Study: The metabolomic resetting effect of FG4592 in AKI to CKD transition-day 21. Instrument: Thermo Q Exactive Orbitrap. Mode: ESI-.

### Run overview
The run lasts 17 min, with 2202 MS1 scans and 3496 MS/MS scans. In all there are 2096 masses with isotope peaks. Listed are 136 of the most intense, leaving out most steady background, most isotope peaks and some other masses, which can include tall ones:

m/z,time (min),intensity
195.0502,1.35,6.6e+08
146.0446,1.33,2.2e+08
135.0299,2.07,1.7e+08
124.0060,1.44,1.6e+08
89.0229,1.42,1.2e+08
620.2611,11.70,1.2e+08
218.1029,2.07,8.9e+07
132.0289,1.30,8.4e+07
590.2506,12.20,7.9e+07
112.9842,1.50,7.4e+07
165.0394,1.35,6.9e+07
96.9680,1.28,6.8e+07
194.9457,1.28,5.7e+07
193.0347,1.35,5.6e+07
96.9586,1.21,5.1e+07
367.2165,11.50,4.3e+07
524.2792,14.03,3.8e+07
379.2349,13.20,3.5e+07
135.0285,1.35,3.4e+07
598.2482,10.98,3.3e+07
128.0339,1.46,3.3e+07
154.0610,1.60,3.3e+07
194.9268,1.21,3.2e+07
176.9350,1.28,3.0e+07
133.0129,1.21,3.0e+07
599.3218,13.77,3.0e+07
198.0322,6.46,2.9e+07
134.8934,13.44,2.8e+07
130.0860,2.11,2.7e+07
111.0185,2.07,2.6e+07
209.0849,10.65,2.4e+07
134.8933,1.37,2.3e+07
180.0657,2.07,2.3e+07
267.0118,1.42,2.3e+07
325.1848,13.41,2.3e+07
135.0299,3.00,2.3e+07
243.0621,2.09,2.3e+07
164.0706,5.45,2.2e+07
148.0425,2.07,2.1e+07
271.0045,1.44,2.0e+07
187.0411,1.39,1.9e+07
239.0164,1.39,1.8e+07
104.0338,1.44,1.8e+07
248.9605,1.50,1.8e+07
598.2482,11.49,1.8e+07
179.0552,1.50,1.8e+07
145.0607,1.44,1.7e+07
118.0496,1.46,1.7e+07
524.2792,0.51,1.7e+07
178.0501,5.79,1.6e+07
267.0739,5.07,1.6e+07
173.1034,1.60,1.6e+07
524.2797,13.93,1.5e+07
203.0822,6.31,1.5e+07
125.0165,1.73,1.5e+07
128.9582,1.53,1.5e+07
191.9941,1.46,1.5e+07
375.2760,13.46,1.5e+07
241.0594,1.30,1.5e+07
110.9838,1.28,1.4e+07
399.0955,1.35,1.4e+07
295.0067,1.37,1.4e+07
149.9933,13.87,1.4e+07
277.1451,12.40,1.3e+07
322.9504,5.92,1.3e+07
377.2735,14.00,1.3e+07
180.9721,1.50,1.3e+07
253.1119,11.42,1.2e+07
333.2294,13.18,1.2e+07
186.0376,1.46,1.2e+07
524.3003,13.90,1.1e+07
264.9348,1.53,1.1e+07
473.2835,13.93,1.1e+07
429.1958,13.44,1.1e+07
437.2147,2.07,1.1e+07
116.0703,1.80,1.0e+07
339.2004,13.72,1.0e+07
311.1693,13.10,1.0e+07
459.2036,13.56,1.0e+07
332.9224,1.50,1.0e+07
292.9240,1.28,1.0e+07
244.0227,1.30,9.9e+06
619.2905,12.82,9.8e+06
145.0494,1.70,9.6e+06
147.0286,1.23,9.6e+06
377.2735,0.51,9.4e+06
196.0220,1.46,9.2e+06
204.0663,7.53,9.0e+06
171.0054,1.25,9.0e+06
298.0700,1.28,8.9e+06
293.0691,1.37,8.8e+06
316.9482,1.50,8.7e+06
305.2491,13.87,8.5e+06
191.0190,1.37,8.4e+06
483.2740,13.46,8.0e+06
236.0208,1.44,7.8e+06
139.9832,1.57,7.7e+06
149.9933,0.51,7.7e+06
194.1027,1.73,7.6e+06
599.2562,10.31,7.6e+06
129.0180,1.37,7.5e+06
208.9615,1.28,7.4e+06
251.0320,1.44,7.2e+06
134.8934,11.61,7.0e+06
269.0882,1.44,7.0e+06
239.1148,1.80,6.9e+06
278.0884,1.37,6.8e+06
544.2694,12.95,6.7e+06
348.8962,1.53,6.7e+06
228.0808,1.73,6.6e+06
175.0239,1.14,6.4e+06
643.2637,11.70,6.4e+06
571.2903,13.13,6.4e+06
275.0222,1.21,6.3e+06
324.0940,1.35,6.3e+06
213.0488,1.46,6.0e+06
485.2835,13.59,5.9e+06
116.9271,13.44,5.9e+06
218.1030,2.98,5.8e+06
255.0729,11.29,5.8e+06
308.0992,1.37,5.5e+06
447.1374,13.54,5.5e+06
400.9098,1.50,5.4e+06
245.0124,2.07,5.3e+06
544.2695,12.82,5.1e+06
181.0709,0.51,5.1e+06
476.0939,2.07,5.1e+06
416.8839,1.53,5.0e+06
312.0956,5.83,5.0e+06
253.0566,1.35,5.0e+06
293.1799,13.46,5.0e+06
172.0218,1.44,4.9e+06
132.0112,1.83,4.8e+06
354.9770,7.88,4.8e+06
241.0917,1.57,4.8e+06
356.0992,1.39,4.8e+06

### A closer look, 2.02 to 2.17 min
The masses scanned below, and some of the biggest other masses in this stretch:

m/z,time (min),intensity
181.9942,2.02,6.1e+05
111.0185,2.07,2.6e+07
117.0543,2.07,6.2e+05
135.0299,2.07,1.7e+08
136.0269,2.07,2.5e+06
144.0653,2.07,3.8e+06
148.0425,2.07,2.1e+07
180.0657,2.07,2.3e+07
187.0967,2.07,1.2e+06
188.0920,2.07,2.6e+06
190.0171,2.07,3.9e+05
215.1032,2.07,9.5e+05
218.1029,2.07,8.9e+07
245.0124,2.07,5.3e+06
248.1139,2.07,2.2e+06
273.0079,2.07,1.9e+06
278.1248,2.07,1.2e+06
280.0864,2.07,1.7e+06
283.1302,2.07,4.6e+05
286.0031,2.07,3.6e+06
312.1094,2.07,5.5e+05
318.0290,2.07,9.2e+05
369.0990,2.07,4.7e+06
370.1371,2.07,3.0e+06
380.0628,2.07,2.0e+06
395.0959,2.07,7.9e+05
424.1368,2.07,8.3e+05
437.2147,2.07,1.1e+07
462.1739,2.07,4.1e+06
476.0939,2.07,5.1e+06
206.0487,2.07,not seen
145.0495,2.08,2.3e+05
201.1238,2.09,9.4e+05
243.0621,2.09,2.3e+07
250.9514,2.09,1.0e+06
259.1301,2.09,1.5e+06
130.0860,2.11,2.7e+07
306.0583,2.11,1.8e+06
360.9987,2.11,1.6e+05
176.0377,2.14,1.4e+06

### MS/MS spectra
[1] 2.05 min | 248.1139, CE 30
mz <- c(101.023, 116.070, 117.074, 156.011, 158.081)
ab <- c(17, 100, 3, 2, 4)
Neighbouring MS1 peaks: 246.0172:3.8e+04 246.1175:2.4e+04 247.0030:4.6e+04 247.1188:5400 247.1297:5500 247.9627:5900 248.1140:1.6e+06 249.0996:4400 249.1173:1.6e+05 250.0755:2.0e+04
Likely formula C10H19NO6 ([M-H]-, ion C10H18NO6-).
Assigned peaks: 116.070 C5H10NO2- | 101.023 C4H5O3-
Possible structures for C10H19NO6 [M-H]- (probability): CC(C)C(NCC(=O)C(O)C(O)CO)C(=O)O, p=0.22 | not listed, p=0.78

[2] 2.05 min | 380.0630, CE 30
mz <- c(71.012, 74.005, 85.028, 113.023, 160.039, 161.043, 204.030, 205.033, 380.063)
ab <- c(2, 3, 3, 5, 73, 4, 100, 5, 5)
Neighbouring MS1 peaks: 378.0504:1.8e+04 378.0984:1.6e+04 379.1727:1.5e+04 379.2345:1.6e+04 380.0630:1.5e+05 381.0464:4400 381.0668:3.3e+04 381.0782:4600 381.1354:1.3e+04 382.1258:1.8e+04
Likely formula C16H15NO10 ([M-H]-, ion C16H14NO10-).
Assigned peaks: 380.063 C16H14NO10- (precursor) | 204.030 C10H6NO4- | 160.039 C9H6NO2- | 113.023 C5H5O3-

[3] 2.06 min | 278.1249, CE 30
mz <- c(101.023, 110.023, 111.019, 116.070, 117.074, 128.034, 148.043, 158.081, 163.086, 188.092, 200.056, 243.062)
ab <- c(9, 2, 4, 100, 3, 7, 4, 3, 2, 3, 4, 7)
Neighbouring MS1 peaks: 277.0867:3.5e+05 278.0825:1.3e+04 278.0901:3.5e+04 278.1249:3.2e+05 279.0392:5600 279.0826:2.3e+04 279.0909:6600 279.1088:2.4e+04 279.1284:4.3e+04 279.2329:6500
Likely formula C11H21NO7 ([M-H]-, ion C11H20NO7-).
Assigned peaks: 128.034 C5H6NO3- | 116.070 C5H10NO2- | 101.023 C4H5O3-

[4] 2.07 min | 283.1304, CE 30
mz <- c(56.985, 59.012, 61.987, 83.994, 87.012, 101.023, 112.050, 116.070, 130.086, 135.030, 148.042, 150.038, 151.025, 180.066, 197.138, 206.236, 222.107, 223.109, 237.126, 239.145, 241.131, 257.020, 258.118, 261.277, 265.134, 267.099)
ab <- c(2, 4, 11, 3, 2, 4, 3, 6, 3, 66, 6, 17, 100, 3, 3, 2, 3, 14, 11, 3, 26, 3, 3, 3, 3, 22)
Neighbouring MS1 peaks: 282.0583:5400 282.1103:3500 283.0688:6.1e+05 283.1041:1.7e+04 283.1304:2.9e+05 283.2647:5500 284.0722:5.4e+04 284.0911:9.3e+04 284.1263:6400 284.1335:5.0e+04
Candidate ion formulas, none certain: C13H19N2O5-, score 0.56. If C13H19N2O5-: peaks explained: 267.099 C12H15N2O5-, 223.109 C11H15N2O3-, 150.038 C4H8NO5-, 135.030 C4H7O5-, 116.070 C5H10NO2-. The spectrum may be mixed.

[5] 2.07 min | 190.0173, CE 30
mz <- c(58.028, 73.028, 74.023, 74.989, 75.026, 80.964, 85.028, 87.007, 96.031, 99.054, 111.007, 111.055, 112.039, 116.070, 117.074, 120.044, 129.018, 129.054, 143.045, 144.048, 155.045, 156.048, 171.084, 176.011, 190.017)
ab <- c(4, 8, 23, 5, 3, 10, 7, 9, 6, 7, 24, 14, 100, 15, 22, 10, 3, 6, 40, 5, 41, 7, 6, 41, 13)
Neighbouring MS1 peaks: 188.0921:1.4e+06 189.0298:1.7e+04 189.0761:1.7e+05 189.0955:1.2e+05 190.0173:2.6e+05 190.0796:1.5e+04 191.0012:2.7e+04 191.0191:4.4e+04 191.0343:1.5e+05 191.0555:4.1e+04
The ion is C6H8NO4S-.

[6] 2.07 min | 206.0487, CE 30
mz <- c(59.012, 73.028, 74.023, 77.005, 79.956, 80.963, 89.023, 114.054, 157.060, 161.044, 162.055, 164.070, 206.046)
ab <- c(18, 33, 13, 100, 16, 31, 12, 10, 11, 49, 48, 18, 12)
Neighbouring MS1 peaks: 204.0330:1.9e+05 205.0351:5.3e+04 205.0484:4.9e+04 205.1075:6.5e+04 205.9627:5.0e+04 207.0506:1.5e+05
Tentatively S-(2-Hydroxyethyl)-N-acetyl-cysteine, CC(=O)NC(CSCCO)C(=O)O (C7H13NO4S, [M-H]-).
Assigned peaks: 206.046 C7H12NO4S- (precursor) | 114.054 C5H8NO2- loss of C2H4O2S | 89.023 C3H5O3- | 80.963 HO3S- | 77.005 C2H5OS- | 74.023 C2H4NO2- | 73.028 C3H5O2- | 59.012 C2H3O2-
Possible structures for C7H13NO4S [M-H]- (probability): S-(2-Hydroxyethyl)-N-acetyl-cysteine, CC(=O)NC(CSCCO)C(=O)O, p=0.54 | not listed, p=0.46

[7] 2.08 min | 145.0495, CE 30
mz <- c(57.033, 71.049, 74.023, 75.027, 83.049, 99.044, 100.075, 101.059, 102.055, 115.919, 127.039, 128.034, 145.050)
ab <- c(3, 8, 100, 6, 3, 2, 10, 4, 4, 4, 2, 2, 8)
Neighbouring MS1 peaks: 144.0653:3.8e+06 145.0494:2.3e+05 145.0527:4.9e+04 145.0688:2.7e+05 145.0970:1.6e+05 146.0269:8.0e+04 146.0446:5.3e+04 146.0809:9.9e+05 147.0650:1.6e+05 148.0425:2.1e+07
Tentative composition C6H9O4-. Some main peaks are unassigned, so the spectrum may be mixed. The spectrum may be mixed.

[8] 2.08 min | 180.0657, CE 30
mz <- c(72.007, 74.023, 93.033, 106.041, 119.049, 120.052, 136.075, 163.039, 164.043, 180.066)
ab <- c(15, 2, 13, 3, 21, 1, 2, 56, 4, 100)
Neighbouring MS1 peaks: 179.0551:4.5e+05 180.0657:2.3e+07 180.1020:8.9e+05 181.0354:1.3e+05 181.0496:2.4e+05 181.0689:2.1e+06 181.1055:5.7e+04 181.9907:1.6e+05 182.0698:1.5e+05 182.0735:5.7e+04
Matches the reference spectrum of Tyrosine. Formula C9H11NO3, ion [M-H]-, structure NC(Cc1ccc(O)cc1)C(=O)O.
Assigned peaks: 180.066 C9H10NO3- (precursor) | 163.039 C9H7O3- loss of NH3 | 136.075 C8H10NO- loss of CO2 | 119.049 C8H7O- loss of CH3NO2 | 93.033 C6H5O- (piece *c1ccc(O)cc1) | 74.023 C2H4NO2- glycinate | 72.007 C2H2NO2-

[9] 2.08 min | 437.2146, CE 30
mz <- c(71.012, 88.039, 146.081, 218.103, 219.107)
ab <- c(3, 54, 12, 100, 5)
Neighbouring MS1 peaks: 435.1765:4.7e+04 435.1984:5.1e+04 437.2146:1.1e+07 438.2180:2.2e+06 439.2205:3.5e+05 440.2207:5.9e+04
The ion is C18H33N2O10-.
Assigned peaks: 218.103 C9H16NO5- | 146.081 C6H12NO3- | 88.039 C3H6NO2-

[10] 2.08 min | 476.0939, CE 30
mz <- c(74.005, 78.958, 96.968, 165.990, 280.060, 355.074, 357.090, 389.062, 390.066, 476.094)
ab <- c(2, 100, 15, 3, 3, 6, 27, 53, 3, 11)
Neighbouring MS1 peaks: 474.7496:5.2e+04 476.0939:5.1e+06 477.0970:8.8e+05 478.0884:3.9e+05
Likely inorganic or metal-containing ion.

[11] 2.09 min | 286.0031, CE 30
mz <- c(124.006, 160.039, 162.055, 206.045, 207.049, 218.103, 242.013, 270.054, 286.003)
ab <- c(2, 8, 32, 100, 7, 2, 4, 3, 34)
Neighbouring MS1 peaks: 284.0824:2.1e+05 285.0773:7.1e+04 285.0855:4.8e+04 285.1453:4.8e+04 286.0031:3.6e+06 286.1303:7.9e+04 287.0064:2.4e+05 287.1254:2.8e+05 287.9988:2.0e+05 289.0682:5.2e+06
Likely formula C10H9NO7S ([M-H]-, ion C10H8NO7S-).
Assigned peaks: 206.045 C10H8NO4- loss of SO3 | 162.055 C9H8NO2- | 160.039 C9H6NO2-

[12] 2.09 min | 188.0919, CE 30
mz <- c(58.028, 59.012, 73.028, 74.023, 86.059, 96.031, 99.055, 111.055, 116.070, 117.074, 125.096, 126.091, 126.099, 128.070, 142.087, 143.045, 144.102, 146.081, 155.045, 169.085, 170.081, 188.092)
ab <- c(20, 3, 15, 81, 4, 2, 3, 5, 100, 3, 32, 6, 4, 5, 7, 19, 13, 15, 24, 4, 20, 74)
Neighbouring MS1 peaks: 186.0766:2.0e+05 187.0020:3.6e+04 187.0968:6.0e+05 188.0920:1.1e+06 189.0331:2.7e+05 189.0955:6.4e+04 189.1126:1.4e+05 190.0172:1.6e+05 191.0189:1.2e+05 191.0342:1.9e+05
The ion is C8H14NO4-.
Assigned peaks: 188.092 C8H14NO4- (precursor) | 170.081 C8H12NO3- loss of H2O | 146.081 C6H12NO3- loss of C2H2O | 144.102 C7H14NO2- loss of CO2 | 142.087 C7H12NO2- loss of CH2O2 | 128.070 C6H10NO2- loss of C2H4O2 | 126.091 C7H12NO- loss of CH2O3 | 116.070 C5H10NO2- loss of C3H4O2 | 74.023 C2H4NO2- | 73.028 C3H5O2- | 58.028 C2H4NO-

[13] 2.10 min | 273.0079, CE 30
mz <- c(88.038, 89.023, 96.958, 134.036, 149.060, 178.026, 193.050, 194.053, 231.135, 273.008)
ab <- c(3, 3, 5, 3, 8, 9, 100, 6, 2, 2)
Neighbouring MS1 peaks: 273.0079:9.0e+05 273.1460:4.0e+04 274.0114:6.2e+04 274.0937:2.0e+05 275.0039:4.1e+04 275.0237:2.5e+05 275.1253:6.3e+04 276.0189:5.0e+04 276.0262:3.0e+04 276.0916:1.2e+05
Likely formula C10H10O7S ([M-H]-, ion C10H9O7S-).
Assigned peaks: 273.008 C10H9O7S- (precursor) | 193.050 C10H9O4- loss of SO3 | 149.060 C9H9O2- | 96.958 HO4S-
Possible structures for C10H10O7S [M-H]- (probability): ferulic acid 4-sulfate, COc1cc(C=CC(=O)O)ccc1OS(=O)(=O)O, p=0.48 | Isoferulic acid 3-sulfate, COc1ccc(C=CC(=O)O)cc1OS(=O)(=O)O, p=0.09 | not listed, p=0.43

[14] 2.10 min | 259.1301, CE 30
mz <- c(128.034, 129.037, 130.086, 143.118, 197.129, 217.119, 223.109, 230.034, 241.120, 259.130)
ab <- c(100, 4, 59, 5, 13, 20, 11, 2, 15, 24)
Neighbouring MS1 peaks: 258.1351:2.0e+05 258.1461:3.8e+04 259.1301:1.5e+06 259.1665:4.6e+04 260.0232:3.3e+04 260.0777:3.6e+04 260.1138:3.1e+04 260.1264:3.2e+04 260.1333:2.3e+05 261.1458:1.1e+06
The ion is C11H19N2O5-. Class: Carboxylic acids and derivatives. A better scan would help confirm this.
Assigned peaks: 259.130 C11H19N2O5- (precursor) | 241.120 C11H17N2O4- loss of H2O | 223.109 C11H15N2O3- loss of 2 H2O | 217.119 C9H17N2O4- loss of C2H2O | 197.129 C10H17N2O2- loss of CH2O3 | 143.118 C7H15N2O- | 130.086 C6H12NO2- | 128.034 C5H6NO3-

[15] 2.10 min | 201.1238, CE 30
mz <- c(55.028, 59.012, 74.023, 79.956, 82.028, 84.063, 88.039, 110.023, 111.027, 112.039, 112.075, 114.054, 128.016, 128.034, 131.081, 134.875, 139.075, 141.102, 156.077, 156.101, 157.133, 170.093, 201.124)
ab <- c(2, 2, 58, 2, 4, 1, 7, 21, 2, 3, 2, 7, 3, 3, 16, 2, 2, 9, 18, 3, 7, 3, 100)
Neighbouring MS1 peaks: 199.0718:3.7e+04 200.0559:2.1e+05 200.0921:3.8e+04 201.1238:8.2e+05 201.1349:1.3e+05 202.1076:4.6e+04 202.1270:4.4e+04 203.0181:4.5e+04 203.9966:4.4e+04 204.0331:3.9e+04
The ion is C9H17N2O3-.
Assigned peaks: 201.124 C9H17N2O3- (precursor) | 157.133 C8H17N2O- loss of CO2 | 156.101 C8H14NO2- loss of CH3NO | 141.102 C7H13N2O- loss of C2H4O2 | 131.081 C5H11N2O2- loss of C4H6O | 128.034 C5H6NO3- loss of C4H11N | 114.054 C5H8NO2- loss of C4H9NO | 112.075 C6H10NO- loss of C3H7NO2 | 112.039 C5H6NO2- loss of C4H11NO | 110.023 C5H4NO2- | 88.039 C3H6NO2- | 82.028 C4H4NO- | 74.023 C2H4NO2-

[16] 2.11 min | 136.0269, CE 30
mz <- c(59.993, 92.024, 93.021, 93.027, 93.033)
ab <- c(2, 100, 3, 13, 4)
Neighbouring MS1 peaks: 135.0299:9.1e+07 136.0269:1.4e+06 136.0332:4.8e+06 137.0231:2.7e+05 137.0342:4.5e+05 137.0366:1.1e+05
Likely formula C4H3N5O ([M-H]-, ion C4H2N5O-). The spectrum may be mixed.

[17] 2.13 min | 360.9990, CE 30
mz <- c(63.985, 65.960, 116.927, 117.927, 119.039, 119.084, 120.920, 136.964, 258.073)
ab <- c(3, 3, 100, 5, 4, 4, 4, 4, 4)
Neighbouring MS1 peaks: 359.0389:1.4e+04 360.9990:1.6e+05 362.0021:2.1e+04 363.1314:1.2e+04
Likely inorganic or metal-containing ion.

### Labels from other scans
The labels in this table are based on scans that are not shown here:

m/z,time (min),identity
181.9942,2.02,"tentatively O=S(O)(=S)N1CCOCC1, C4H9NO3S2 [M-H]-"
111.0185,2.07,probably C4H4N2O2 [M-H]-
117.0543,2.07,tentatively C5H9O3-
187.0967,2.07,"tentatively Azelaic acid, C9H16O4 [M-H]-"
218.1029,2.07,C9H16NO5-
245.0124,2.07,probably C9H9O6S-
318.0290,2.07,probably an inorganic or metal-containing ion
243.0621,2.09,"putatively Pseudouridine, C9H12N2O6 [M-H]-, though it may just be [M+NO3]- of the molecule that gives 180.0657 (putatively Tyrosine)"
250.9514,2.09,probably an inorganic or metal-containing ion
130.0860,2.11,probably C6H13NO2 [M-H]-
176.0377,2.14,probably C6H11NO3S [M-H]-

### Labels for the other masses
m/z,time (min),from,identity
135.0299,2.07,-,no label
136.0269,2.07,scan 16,probably C4H3N5O [M-H]- (the spectrum may be mixed)
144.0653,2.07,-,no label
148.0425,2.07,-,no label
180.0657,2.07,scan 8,"putatively Tyrosine, C9H11NO3 [M-H]-"
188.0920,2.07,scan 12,C8H14NO4-
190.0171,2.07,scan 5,probably C6H8NO4S-
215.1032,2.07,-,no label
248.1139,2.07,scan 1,probably C10H19NO6 [M-H]-
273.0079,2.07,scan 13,probably C10H10O7S [M-H]-
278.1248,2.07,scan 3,probably C11H21NO7 [M-H]-
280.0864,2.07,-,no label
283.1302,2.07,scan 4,no label
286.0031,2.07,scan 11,probably C10H9NO7S [M-H]-
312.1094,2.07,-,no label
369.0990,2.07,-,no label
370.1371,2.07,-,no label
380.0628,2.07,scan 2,probably C16H15NO10 [M-H]-
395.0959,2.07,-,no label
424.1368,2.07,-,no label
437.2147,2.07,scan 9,C18H33N2O10-
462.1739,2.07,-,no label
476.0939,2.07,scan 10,probably an inorganic or metal-containing ion
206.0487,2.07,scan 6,"tentatively S-(2-Hydroxyethyl)-N-acetyl-cysteine, C7H13NO4S [M-H]- (not in the survey scan, so doubtful)"
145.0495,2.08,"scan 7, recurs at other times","tentatively C6H9O4- (the spectrum may be mixed) (perhaps background, or a peak's tail)"
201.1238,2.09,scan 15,C9H17N2O3-
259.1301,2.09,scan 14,probably C11H19N2O5-
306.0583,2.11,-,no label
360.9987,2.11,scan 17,probably an inorganic or metal-containing ion